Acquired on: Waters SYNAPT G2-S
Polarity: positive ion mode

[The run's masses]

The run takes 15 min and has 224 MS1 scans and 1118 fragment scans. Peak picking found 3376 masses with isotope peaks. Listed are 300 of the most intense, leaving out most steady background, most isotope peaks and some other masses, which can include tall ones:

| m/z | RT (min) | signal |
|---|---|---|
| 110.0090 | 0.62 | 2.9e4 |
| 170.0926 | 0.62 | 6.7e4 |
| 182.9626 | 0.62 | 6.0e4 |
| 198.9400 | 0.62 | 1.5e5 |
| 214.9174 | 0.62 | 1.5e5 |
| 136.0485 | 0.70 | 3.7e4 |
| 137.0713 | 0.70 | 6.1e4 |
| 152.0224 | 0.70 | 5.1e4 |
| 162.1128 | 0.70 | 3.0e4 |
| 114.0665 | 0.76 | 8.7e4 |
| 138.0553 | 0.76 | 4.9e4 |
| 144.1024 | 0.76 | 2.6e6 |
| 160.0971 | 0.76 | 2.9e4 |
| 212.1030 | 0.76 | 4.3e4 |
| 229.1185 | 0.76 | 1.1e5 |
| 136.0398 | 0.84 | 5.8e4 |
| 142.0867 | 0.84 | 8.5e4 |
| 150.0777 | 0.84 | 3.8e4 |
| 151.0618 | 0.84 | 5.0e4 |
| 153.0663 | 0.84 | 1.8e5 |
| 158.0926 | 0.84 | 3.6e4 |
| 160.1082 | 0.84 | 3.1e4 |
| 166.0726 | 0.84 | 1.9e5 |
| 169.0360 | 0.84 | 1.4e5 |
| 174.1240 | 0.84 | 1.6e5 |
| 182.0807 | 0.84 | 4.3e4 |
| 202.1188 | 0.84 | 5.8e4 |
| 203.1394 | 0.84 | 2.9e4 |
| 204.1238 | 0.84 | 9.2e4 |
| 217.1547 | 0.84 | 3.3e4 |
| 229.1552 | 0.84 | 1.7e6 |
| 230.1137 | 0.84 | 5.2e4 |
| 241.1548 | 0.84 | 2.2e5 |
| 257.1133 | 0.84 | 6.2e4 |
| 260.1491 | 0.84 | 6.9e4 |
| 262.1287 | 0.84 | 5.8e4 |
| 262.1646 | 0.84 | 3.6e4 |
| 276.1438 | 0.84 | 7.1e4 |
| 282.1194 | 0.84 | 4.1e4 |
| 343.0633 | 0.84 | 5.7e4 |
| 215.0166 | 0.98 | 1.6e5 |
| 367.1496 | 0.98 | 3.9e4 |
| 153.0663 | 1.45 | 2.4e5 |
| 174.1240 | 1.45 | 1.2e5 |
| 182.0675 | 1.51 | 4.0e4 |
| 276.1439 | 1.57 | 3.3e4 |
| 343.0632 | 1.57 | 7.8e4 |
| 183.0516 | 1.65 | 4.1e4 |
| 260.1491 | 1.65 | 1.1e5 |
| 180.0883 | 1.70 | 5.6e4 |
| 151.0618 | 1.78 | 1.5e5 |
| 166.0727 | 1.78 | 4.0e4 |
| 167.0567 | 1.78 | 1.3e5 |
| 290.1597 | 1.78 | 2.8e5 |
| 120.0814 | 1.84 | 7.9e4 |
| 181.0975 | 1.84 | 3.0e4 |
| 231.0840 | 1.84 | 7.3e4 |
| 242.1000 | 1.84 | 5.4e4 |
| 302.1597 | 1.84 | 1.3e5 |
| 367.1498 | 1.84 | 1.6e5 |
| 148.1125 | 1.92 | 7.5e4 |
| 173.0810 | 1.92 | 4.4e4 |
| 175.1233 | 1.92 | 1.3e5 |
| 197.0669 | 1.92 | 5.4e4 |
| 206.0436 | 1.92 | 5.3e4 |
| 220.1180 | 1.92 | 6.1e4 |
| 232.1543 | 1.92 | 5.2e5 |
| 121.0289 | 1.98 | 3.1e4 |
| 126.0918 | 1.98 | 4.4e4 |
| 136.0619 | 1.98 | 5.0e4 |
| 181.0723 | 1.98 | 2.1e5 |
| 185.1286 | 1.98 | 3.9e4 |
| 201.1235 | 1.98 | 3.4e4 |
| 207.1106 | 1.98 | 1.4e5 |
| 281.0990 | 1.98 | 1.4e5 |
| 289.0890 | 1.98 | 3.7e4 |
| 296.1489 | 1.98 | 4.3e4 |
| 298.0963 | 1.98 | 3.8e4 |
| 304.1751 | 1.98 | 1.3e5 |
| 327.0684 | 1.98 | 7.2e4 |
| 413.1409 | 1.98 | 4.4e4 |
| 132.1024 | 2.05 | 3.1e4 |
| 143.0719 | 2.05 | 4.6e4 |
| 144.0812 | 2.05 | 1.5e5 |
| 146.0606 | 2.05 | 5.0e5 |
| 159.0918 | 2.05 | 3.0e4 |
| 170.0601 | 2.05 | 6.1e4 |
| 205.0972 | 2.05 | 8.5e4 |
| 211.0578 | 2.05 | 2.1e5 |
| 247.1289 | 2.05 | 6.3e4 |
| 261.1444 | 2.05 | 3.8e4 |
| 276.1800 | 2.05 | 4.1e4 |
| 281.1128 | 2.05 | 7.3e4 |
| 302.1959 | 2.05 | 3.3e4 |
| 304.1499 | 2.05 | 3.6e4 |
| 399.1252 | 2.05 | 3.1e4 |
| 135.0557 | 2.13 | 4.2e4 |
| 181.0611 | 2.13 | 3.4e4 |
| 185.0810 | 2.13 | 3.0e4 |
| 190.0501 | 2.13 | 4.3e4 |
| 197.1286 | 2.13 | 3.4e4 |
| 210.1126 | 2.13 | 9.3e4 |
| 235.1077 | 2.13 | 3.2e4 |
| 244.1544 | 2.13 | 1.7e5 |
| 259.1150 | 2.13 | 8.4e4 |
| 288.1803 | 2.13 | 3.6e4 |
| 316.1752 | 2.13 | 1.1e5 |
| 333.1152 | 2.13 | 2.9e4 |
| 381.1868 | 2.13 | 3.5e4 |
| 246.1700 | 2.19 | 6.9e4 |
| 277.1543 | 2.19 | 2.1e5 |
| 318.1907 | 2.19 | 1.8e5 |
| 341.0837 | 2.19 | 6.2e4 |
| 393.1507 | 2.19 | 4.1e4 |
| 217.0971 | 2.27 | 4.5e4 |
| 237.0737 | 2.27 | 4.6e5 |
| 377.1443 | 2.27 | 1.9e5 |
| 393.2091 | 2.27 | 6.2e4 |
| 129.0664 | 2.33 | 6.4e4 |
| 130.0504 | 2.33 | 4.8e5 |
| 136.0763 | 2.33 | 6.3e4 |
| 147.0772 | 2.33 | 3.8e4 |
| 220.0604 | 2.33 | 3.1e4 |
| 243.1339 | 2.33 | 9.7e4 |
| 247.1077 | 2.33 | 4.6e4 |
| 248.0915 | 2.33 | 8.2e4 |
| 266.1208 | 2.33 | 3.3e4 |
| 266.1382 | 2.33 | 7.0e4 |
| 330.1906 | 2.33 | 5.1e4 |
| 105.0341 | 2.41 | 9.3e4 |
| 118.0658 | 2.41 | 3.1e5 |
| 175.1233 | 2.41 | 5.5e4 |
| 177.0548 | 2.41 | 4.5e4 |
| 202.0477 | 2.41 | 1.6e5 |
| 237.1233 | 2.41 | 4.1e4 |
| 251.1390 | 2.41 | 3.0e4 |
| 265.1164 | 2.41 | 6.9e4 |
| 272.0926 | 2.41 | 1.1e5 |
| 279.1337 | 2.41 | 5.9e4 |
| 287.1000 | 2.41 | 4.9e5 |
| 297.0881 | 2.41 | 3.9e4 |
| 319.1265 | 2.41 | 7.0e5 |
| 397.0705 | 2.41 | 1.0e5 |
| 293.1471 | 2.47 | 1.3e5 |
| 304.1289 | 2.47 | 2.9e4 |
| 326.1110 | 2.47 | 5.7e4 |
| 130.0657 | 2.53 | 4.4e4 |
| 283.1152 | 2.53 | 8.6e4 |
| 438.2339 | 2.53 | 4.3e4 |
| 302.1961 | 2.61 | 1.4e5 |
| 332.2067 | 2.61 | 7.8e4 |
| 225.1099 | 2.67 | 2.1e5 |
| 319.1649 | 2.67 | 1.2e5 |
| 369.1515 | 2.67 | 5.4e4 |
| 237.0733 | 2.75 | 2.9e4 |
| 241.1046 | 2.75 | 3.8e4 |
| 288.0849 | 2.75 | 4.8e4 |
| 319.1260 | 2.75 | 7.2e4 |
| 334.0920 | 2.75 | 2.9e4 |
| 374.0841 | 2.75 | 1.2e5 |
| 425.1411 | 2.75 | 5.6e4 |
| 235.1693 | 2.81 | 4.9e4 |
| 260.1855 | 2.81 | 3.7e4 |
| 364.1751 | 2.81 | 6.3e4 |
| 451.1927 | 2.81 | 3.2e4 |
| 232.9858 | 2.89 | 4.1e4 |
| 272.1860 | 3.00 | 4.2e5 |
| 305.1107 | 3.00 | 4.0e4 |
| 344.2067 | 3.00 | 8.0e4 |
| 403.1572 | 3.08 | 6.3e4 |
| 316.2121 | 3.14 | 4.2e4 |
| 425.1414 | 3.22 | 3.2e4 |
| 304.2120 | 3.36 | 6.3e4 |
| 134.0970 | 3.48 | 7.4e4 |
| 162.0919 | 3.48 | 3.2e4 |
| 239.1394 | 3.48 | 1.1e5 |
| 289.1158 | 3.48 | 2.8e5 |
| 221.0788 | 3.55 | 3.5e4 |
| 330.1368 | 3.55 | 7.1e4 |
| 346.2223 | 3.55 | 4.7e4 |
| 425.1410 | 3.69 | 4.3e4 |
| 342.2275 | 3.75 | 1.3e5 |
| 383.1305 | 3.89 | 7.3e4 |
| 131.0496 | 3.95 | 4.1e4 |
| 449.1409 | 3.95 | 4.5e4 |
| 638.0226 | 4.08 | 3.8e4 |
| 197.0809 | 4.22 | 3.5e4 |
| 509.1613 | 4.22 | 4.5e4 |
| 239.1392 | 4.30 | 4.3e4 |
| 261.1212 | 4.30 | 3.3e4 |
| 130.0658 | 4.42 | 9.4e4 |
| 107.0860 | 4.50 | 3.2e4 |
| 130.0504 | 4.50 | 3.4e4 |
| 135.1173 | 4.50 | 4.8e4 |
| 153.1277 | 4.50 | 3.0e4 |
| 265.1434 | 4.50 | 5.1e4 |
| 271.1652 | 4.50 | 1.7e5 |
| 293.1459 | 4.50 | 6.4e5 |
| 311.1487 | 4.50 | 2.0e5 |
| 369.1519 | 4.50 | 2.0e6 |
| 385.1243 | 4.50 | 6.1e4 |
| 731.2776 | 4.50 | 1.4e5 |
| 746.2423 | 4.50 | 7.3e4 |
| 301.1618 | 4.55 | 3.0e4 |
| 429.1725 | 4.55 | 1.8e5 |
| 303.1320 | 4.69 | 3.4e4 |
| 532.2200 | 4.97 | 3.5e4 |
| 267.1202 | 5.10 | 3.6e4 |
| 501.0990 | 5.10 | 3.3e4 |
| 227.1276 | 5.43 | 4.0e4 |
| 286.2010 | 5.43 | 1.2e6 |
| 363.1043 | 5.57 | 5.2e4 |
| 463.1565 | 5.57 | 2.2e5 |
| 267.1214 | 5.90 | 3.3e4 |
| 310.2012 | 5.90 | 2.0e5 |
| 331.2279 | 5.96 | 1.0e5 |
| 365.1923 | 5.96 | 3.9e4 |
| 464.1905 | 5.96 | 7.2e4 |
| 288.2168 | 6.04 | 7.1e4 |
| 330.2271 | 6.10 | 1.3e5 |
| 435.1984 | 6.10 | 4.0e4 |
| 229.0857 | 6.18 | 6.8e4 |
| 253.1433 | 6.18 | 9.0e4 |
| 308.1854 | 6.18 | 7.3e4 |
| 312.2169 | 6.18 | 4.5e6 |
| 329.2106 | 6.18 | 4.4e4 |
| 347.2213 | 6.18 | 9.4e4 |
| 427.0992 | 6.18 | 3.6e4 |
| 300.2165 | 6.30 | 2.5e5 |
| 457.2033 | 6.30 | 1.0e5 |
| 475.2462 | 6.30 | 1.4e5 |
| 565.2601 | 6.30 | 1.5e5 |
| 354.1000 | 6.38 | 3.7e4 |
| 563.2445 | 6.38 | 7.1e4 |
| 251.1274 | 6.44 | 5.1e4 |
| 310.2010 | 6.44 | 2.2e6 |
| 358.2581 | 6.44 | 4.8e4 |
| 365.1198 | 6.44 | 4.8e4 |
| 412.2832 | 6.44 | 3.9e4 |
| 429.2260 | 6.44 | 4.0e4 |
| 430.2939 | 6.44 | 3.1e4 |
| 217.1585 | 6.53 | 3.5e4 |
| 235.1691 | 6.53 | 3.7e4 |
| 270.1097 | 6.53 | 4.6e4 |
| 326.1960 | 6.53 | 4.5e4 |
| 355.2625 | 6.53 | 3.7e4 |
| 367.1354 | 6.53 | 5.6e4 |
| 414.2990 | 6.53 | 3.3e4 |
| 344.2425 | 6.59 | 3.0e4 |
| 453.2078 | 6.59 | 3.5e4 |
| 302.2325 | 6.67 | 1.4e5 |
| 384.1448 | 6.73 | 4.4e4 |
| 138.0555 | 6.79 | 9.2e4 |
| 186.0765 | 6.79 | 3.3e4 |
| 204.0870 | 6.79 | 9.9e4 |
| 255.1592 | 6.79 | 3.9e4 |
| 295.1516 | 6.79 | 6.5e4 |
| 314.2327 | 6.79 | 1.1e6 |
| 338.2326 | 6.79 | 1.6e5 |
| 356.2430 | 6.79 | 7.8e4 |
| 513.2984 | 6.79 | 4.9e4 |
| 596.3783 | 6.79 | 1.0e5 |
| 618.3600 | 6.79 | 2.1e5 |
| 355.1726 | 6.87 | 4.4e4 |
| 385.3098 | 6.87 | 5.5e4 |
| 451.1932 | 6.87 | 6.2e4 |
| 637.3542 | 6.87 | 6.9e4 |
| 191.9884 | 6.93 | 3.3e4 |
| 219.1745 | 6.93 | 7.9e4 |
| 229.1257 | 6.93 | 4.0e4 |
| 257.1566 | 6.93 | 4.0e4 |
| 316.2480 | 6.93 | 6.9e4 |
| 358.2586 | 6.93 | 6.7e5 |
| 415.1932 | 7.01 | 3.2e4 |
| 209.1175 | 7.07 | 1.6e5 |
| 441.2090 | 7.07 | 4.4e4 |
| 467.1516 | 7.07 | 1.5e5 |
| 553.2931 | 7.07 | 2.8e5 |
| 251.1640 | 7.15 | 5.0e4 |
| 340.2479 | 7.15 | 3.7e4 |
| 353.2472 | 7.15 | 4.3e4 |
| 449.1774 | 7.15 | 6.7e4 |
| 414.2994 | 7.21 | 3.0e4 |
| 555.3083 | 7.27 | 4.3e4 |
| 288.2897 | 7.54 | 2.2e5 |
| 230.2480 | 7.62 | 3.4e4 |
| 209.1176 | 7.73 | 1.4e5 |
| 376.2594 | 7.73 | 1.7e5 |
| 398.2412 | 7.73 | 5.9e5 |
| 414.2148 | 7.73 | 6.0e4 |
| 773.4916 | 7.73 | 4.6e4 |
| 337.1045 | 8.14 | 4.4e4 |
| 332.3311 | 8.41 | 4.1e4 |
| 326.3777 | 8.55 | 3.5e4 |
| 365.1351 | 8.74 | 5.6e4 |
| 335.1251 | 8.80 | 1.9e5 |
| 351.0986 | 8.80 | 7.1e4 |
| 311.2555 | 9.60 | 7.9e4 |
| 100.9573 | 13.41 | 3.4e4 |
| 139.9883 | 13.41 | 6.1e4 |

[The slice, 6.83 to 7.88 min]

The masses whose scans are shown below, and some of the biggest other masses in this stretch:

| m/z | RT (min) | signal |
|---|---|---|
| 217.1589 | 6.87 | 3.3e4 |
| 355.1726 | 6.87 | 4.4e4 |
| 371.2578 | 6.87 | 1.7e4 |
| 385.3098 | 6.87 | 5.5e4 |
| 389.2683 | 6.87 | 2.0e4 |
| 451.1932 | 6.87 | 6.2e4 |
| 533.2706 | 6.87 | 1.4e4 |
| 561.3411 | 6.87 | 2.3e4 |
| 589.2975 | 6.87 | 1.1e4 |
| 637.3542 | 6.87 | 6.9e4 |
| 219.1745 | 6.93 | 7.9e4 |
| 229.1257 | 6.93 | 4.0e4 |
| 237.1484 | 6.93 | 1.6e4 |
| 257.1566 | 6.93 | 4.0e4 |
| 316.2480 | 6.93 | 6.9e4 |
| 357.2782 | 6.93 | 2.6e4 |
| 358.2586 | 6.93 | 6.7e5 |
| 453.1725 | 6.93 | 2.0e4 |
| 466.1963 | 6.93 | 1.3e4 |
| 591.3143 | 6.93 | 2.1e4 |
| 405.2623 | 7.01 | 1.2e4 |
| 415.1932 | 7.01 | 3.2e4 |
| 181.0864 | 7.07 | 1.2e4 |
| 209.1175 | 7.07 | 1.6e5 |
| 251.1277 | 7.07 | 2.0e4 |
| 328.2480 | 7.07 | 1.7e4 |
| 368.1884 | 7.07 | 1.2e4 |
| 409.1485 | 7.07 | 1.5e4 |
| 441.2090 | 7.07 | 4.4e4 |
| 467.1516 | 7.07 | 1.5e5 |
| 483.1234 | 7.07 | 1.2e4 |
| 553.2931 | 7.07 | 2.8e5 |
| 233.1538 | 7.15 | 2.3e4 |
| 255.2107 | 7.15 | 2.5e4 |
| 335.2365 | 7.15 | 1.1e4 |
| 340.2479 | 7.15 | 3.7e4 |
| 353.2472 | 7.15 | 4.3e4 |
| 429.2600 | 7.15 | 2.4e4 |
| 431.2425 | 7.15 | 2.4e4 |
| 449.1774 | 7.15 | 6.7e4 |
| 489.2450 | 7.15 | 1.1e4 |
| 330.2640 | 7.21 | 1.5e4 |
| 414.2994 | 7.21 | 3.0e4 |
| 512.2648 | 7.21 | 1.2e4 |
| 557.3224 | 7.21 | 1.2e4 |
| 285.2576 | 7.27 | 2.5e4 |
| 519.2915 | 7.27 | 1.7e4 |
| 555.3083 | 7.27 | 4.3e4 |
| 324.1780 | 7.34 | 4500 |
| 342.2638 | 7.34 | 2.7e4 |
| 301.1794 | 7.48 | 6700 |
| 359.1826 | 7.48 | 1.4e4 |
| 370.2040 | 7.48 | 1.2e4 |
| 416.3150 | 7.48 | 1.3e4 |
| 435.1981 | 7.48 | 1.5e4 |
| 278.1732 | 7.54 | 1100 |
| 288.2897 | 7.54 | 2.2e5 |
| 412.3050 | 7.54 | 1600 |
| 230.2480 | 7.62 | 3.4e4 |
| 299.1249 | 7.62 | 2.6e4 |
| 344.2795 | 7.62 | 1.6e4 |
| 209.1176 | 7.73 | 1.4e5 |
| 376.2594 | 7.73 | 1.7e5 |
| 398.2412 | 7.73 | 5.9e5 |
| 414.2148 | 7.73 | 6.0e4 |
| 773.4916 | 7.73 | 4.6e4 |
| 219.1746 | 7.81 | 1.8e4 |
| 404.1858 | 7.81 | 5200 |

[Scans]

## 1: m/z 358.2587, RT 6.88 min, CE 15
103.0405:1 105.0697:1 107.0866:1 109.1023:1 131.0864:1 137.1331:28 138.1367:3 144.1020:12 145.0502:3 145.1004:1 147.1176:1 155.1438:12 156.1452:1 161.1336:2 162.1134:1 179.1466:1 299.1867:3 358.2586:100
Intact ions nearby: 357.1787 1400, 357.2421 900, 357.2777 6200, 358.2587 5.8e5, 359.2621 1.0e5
Fragment formulas: 299.1867 C16H27O5+, 161.1336 C12H17+, 155.1438 C10H19O+, 145.0502 C6H9O4+, 144.1020 C7H14NO2+, 137.1331 C10H17+. Likely formula C19H35NO5 ([M+H]+, ion C19H36NO5+).

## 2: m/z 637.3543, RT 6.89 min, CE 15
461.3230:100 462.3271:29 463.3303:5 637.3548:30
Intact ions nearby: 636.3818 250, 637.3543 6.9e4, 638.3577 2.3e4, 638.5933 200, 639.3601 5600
Tentative composition C32H54NaO11+. A better scan would help confirm this.

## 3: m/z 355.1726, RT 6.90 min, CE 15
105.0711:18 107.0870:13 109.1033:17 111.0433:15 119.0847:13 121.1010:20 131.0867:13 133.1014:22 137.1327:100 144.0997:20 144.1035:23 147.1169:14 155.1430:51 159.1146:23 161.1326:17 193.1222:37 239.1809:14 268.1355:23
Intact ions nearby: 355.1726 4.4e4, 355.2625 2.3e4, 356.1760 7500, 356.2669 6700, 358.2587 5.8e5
Likely formula C16H28O7 ([M+Na]+, ion C16H28NaO7+). A better scan would help confirm this.
Possible structures for C16H28O7 [M+Na]+ (probability):
- CC1CCC(C(C)C)C(OC2OC(C(=O)O)C(O)C(O)C2O)C1 23%
- none of these 77%

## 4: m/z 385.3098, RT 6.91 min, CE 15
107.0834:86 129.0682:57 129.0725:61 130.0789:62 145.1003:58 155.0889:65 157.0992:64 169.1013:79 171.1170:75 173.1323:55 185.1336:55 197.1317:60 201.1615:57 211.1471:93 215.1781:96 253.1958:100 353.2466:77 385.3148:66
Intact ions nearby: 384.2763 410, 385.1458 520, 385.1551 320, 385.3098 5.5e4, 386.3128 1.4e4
Composition C26H41O2+; not identified further. A better scan would help confirm this.

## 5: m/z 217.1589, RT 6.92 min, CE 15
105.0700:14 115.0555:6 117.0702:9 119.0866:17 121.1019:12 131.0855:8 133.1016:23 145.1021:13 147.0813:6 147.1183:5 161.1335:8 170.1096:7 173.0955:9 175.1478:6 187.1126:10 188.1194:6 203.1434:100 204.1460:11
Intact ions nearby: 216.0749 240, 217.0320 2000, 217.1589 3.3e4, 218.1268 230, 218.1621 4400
Assigned ions: 203.1434 C14H19O+, 133.1016 C10H13+, 119.0866 C9H11+, 105.0700 C8H9+. Composition C15H21O+; not identified further.

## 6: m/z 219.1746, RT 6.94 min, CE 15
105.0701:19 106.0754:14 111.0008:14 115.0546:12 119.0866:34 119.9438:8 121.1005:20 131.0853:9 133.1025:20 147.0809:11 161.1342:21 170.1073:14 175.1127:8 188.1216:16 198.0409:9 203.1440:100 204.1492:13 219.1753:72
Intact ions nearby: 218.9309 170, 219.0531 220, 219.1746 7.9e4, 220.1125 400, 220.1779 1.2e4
Fragment formulas: 203.1440 C14H19O+, 119.0866 C9H11+. [M+H-H2O]+ of C15H24O2, probably 3,5-Di-tert-butyl-4-hydroxybenzyl alcohol, CC(C)(C)c1cc(CO)cc(C(C)(C)C)c1O.
Possible structures (probability):
- 3,5-Di-tert-butyl-4-hydroxybenzyl alcohol, CC(C)(C)c1cc(CO)cc(C(C)(C)C)c1O as [M+H-H2O]+ 78%
- 3,5-Di-tert-butylbenzaldehyde, CC(C)(C)c1cc(C=O)cc(C(C)(C)C)c1 as [M+H]+ 4%
- none of these 18%

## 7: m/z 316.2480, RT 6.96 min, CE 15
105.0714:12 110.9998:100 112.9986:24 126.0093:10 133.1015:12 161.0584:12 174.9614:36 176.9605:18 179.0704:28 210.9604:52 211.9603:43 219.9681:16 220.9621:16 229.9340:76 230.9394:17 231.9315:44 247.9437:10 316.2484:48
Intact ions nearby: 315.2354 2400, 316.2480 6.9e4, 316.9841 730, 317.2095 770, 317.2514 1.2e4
Tentative composition C17H34NO4+. Much of the strong signal is not assigned to this ion.

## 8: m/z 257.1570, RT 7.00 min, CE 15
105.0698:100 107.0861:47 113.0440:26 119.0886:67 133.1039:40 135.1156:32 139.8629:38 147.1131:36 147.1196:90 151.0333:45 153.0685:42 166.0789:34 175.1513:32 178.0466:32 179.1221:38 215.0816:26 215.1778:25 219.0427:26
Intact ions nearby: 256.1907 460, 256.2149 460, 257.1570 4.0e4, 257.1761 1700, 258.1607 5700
Assigned ions: 147.1196 C8H19S+, 105.0698 C8H9+. Tentative composition C14H25O2S+.

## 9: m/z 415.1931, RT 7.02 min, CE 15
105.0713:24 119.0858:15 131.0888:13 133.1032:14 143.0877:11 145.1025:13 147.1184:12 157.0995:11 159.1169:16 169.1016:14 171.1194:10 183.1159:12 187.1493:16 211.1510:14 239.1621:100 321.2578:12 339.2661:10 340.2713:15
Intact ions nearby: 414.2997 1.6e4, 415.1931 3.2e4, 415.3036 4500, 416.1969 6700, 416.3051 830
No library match. Formula: undetermined. Precursor loses C6H8O6 to 239.1621. Small ions: 169.1016 C13H13+, 159.1169 C12H15+, 145.1025 C11H13+, 119.0858 C9H11+.

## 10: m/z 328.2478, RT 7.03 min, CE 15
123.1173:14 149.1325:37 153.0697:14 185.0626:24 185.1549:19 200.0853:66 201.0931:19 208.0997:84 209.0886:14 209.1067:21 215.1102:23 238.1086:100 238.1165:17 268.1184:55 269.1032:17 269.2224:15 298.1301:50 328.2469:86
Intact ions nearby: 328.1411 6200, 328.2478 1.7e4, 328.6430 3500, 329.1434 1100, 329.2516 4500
Tentative composition C18H34NO4+. A better scan would help confirm this. Much of the strong signal is not assigned to this ion.

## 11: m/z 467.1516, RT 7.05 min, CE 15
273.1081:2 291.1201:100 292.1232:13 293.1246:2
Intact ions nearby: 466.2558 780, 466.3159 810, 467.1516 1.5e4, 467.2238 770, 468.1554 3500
Tentative composition C20H28NaO11+.

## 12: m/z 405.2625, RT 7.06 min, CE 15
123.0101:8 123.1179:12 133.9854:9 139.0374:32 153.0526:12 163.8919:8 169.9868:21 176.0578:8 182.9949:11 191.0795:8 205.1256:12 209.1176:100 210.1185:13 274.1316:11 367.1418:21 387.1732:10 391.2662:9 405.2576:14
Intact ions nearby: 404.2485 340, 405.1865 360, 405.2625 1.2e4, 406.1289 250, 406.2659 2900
Tentative composition C24H37O5+. A better scan would help confirm this. Much of the strong signal is not assigned to this ion.

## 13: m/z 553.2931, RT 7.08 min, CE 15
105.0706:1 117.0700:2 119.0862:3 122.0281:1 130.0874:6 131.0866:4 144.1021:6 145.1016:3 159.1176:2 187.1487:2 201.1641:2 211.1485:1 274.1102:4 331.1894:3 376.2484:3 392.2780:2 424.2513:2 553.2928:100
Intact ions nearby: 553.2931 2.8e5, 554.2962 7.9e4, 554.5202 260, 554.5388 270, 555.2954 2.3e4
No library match. Candidate ion formulas, none certain: C28H45N2O7S+, score 0.09. Precursor loses C5H7NO3 to 424.2513. Small ions: 145.1016 C11H13+, 131.0866 C10H11+, 130.0874 C6H12NO2+, 119.0862 C9H11+, 117.0700 C9H9+.

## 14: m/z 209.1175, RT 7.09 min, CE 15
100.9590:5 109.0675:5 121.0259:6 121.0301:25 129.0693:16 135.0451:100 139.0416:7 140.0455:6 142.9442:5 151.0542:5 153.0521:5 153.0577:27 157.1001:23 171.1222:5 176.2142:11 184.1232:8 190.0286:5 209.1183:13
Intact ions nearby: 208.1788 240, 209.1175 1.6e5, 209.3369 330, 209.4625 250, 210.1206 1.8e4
Assigned ions: 135.0451 C8H7O2+, 129.0693 C10H9+. Tentative composition C12H17O3+.

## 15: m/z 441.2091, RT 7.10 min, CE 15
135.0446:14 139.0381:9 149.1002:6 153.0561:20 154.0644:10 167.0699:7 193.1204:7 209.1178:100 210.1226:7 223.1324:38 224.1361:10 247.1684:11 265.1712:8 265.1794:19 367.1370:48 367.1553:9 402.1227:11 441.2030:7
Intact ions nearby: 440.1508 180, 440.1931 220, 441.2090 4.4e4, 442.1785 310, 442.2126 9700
Likely formula C20H34O9 ([M+Na]+, ion C20H34NaO9+). A better scan would help confirm this.

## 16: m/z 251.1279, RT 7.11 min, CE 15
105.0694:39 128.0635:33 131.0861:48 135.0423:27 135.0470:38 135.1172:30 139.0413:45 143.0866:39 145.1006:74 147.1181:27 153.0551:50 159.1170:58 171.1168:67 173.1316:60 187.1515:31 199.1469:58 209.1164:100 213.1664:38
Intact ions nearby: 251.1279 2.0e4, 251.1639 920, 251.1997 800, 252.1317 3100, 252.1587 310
Peaks explained: 209.1164 C12H17O3+, 173.1316 C13H17+, 171.1168 C13H15+, 159.1170 C12H15+, 153.0551 C8H9O3+, 145.1006 C11H13+. Composition C14H19O4+; not identified further.

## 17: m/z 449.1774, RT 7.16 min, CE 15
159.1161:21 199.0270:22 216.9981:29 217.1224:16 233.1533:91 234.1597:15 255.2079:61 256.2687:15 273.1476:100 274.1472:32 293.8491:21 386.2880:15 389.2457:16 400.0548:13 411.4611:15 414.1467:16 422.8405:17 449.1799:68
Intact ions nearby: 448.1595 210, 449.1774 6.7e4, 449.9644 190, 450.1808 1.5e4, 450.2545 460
Peaks explained: 217.1224 C14H17O2+, 216.9981 C7H5O8+, 159.1161 C12H15+. Tentative composition C21H30NaO9+.

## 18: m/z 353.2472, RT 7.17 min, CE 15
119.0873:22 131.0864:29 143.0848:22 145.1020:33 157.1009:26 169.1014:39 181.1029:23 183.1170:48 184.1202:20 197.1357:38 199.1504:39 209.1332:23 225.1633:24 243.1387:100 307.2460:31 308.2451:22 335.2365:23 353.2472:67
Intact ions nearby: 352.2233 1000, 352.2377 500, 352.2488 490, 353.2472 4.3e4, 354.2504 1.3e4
Fragment formulas: 243.1387 C16H19O2+, 183.1170 C14H15+, 169.1014 C13H13+. Composition C24H33O2+; not identified further. Class: Steroids and steroid derivatives.

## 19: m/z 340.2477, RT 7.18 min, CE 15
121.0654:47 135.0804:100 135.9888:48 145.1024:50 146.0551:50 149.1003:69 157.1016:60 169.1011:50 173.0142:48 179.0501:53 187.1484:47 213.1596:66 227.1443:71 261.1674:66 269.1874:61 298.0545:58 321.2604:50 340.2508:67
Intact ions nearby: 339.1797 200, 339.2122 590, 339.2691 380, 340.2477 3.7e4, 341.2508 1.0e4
Tentative composition C19H34NO4+. A better scan would help confirm this. Much of the strong signal is not assigned to this ion.

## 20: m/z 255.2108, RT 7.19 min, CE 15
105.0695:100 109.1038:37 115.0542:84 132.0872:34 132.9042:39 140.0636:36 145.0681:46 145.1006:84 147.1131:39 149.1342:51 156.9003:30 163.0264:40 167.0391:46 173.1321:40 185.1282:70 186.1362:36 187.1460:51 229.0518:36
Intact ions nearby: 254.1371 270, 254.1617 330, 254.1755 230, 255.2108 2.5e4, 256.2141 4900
Composition C19H27+; not identified further. This ion alone may not settle the call. Much of the strong signal is not assigned to this ion.

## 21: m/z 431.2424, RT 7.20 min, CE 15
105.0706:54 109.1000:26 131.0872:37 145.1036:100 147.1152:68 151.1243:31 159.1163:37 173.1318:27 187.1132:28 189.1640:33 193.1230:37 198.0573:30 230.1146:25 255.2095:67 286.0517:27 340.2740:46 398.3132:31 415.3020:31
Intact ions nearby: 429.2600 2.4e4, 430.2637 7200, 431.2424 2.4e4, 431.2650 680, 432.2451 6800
Assigned product ions: 255.2095 C19H27+, 193.1230 C12H17O2+, 189.1640 C14H21+, 187.1132 C13H15O+, 159.1163 C12H15+, 105.0706 C8H9+. Tentative composition C25H35O6+. Much of the strong signal is not assigned to this ion.

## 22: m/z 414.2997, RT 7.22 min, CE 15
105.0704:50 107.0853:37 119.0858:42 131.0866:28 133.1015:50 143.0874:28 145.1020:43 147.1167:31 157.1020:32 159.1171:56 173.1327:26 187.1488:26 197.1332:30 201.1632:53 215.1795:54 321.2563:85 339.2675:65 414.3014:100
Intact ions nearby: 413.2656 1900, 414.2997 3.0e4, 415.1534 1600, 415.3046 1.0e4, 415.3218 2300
Assigned ions: 339.2675 C24H35O+, 321.2563 C24H33+, 215.1795 C16H23+, 159.1171 C12H15+. Composition C26H40NO3+; not identified further. Class: Steroids and steroid derivatives.

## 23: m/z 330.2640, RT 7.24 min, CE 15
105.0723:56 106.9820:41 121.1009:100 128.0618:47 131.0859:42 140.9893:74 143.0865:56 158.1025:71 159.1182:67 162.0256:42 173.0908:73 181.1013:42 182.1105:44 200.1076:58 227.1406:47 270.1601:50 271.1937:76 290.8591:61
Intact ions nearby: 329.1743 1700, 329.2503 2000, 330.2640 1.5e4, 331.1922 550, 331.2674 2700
Tentative composition C18H36NO4+. A better scan would help confirm this. Much of the strong signal is not assigned to this ion.

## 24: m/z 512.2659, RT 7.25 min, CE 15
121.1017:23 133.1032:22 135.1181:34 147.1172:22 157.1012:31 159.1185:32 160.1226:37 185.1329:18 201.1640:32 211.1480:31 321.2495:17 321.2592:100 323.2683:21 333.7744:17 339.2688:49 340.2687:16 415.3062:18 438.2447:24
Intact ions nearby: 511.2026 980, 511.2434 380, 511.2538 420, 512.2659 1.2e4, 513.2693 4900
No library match. Formula: undetermined. Small ions: 157.1012 C12H13+, 147.1172 C11H15+, 135.1181 C10H15+, 121.1017 C9H13+.

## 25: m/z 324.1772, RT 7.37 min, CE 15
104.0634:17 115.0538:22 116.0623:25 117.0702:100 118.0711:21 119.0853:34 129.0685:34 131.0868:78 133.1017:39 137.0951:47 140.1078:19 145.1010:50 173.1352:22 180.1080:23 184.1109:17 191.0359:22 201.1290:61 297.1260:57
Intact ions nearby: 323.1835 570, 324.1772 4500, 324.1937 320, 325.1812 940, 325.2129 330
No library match. Formula: undetermined. Small ions: 133.1017 C10H13+, 131.0868 C10H11+, 117.0702 C9H9+.

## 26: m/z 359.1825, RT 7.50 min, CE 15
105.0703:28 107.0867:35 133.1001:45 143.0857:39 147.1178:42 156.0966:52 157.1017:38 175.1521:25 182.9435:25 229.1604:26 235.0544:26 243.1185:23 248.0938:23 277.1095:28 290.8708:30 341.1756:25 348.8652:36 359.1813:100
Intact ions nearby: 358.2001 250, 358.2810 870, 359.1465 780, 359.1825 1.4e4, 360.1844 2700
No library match. Formula: undetermined. Small ions: 157.1017 C12H13+, 147.1178 C11H15+, 143.0857 C11H11+, 107.0867 C8H11+, 105.0703 C8H9+.

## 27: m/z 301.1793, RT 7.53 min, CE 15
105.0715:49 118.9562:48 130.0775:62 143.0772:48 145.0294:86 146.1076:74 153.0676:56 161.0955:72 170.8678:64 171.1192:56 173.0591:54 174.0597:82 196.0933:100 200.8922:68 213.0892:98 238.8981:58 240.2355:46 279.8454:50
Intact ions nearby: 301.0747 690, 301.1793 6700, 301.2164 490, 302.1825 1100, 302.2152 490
Tentative composition C19H25O3+. A better scan would help confirm this. Much of the strong signal is not assigned to this ion.

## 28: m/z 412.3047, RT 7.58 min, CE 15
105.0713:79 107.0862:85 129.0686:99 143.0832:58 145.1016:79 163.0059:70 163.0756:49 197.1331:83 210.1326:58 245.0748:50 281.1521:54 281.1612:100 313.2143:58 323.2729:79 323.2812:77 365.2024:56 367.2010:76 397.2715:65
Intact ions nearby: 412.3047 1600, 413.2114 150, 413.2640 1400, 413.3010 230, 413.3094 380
Assigned ions: 129.0686 C10H9+, 107.0862 C8H11+. Tentative composition C23H42NO5+. Much of the strong signal is not assigned to this ion.

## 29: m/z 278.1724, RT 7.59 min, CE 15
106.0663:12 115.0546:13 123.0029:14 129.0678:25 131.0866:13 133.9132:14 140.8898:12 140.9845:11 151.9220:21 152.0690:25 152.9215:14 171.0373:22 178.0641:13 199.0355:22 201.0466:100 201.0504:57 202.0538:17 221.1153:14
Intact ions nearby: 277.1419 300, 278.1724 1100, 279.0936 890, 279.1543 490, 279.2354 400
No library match. Formula: undetermined. The spectrum may be mixed.

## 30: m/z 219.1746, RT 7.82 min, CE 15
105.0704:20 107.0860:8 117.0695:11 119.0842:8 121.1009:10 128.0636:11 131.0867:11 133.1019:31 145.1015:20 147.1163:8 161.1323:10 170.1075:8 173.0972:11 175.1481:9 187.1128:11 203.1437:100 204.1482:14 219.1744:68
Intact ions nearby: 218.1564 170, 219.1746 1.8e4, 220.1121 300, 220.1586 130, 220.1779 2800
Peaks explained: 203.1437 C14H19O+, 145.1015 C11H13+, 133.1019 C10H13+, 105.0704 C8H9+. 3,5-Di-tert-butyl-4-hydroxybenzyl alcohol, CC(C)(C)c1cc(CO)cc(C(C)(C)C)c1O; C15H24O2, [M+H-H2O]+. No standard was run.
Possible structures for C15H24O2 [M+H-H2O]+ (probability):
- 3,5-Di-tert-butyl-4-hydroxybenzyl alcohol, CC(C)(C)c1cc(CO)cc(C(C)(C)C)c1O 100%
- none of these 0%

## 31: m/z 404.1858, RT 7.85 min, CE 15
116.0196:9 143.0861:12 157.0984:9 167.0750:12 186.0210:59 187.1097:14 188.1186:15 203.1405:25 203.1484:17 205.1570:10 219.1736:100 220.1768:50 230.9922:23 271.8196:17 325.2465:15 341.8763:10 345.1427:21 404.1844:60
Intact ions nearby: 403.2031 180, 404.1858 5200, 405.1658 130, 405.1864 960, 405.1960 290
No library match. Formula: undetermined. Small ions: 143.0861 C11H11+.

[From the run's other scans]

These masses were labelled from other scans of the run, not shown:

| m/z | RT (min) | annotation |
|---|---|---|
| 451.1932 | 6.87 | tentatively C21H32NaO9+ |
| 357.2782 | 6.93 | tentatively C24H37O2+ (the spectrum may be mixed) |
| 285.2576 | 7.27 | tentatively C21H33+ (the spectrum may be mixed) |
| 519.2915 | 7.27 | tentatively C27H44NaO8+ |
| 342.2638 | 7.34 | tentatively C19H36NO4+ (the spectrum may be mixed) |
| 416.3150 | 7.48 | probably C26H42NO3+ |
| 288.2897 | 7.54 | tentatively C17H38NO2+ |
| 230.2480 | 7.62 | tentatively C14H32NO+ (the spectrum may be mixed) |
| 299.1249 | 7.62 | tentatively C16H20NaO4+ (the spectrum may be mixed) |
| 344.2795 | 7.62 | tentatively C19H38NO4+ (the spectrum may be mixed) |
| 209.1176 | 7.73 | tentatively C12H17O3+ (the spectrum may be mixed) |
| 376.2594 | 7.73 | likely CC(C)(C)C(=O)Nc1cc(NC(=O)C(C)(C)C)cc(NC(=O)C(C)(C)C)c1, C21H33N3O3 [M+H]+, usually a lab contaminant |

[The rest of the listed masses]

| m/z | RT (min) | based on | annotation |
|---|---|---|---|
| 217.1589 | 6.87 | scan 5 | C15H21O+ |
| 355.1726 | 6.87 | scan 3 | probably C16H28O7 [M+Na]+ |
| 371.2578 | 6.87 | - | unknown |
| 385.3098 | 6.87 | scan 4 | probably C26H41O2+ |
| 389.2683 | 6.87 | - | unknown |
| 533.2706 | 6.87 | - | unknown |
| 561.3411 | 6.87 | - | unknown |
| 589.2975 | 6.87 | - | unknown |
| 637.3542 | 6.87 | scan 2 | tentatively C32H54NaO11+ |
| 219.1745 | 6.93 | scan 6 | likely 3,5-Di-tert-butyl-4-hydroxybenzyl alcohol, C15H24O2 [M+H-H2O]+, usually a lab contaminant |
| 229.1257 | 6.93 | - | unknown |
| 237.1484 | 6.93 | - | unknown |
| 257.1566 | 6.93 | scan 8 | tentatively C14H25O2S+ |
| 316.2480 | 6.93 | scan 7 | tentatively C17H34NO4+ (the spectrum may be mixed) |
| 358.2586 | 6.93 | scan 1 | probably C19H35NO5 [M+H]+ |
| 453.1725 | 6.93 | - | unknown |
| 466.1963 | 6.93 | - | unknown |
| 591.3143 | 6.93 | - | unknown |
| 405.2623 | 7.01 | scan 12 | tentatively C24H37O5+ (the spectrum may be mixed) |
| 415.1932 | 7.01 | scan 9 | unknown |
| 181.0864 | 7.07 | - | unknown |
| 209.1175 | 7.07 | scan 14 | tentatively C12H17O3+ |
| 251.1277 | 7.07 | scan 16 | C14H19O4+ |
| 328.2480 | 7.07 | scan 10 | tentatively C18H34NO4+ (the spectrum may be mixed) |
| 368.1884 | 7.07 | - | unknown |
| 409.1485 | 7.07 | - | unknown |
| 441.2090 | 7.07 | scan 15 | probably C20H34O9 [M+Na]+ |
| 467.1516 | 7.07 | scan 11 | tentatively C20H28NaO11+ |
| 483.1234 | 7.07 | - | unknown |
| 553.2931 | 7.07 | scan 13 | unknown |
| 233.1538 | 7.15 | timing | probably an in-source fragment of the molecule that gives 449.1774 (tentatively C21H30NaO9+) |
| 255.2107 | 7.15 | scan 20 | probably C19H27+ (the spectrum may be mixed) |
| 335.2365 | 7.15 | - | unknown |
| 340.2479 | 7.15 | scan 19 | tentatively C19H34NO4+ (the spectrum may be mixed) |
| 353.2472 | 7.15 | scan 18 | C24H33O2+ |
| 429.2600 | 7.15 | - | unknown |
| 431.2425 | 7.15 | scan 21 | tentatively C25H35O6+ (the spectrum may be mixed) |
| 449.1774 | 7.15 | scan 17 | tentatively C21H30NaO9+ |
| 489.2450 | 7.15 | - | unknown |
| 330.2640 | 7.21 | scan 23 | tentatively C18H36NO4+ (the spectrum may be mixed) |
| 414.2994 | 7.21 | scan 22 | C26H40NO3+ |
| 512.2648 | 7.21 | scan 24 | unknown |
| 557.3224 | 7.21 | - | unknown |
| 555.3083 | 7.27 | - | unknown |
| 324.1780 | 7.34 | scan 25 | unknown |
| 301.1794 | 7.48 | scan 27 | tentatively C19H25O3+ (the spectrum may be mixed) |
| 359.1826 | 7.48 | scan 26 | unknown |
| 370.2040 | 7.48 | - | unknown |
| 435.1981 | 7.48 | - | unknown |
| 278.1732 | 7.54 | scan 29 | unknown |
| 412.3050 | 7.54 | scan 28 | tentatively C23H42NO5+ (the spectrum may be mixed) |
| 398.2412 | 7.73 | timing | probably [M+Na]+ of the molecule that gives 376.2594 (C21H33N3O3), usually a lab contaminant |
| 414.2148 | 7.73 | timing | probably [M+K]+ of the molecule that gives 376.2594 (C21H33N3O3), usually a lab contaminant |
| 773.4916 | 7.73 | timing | probably [2M+Na]+ of the molecule that gives 376.2594 (C21H33N3O3), usually a lab contaminant |
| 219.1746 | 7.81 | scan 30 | 3,5-Di-tert-butyl-4-hydroxybenzyl alcohol, C15H24O2 [M+H-H2O]+, usually a lab contaminant |
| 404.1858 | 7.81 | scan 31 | unknown |

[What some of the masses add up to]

- At 7.73 min, 4 masses probably come from one molecule, likely CC(C)(C)C(=O)Nc1cc(NC(=O)C(C)(C)C)cc(NC(=O)C(C)(C)C)c1 (C21H33N3O3), usually a lab contaminant: 376.2594 [M+H]+, 398.2412 [M+Na]+, 414.2148 [M+K]+ and 773.4916 [2M+Na]+.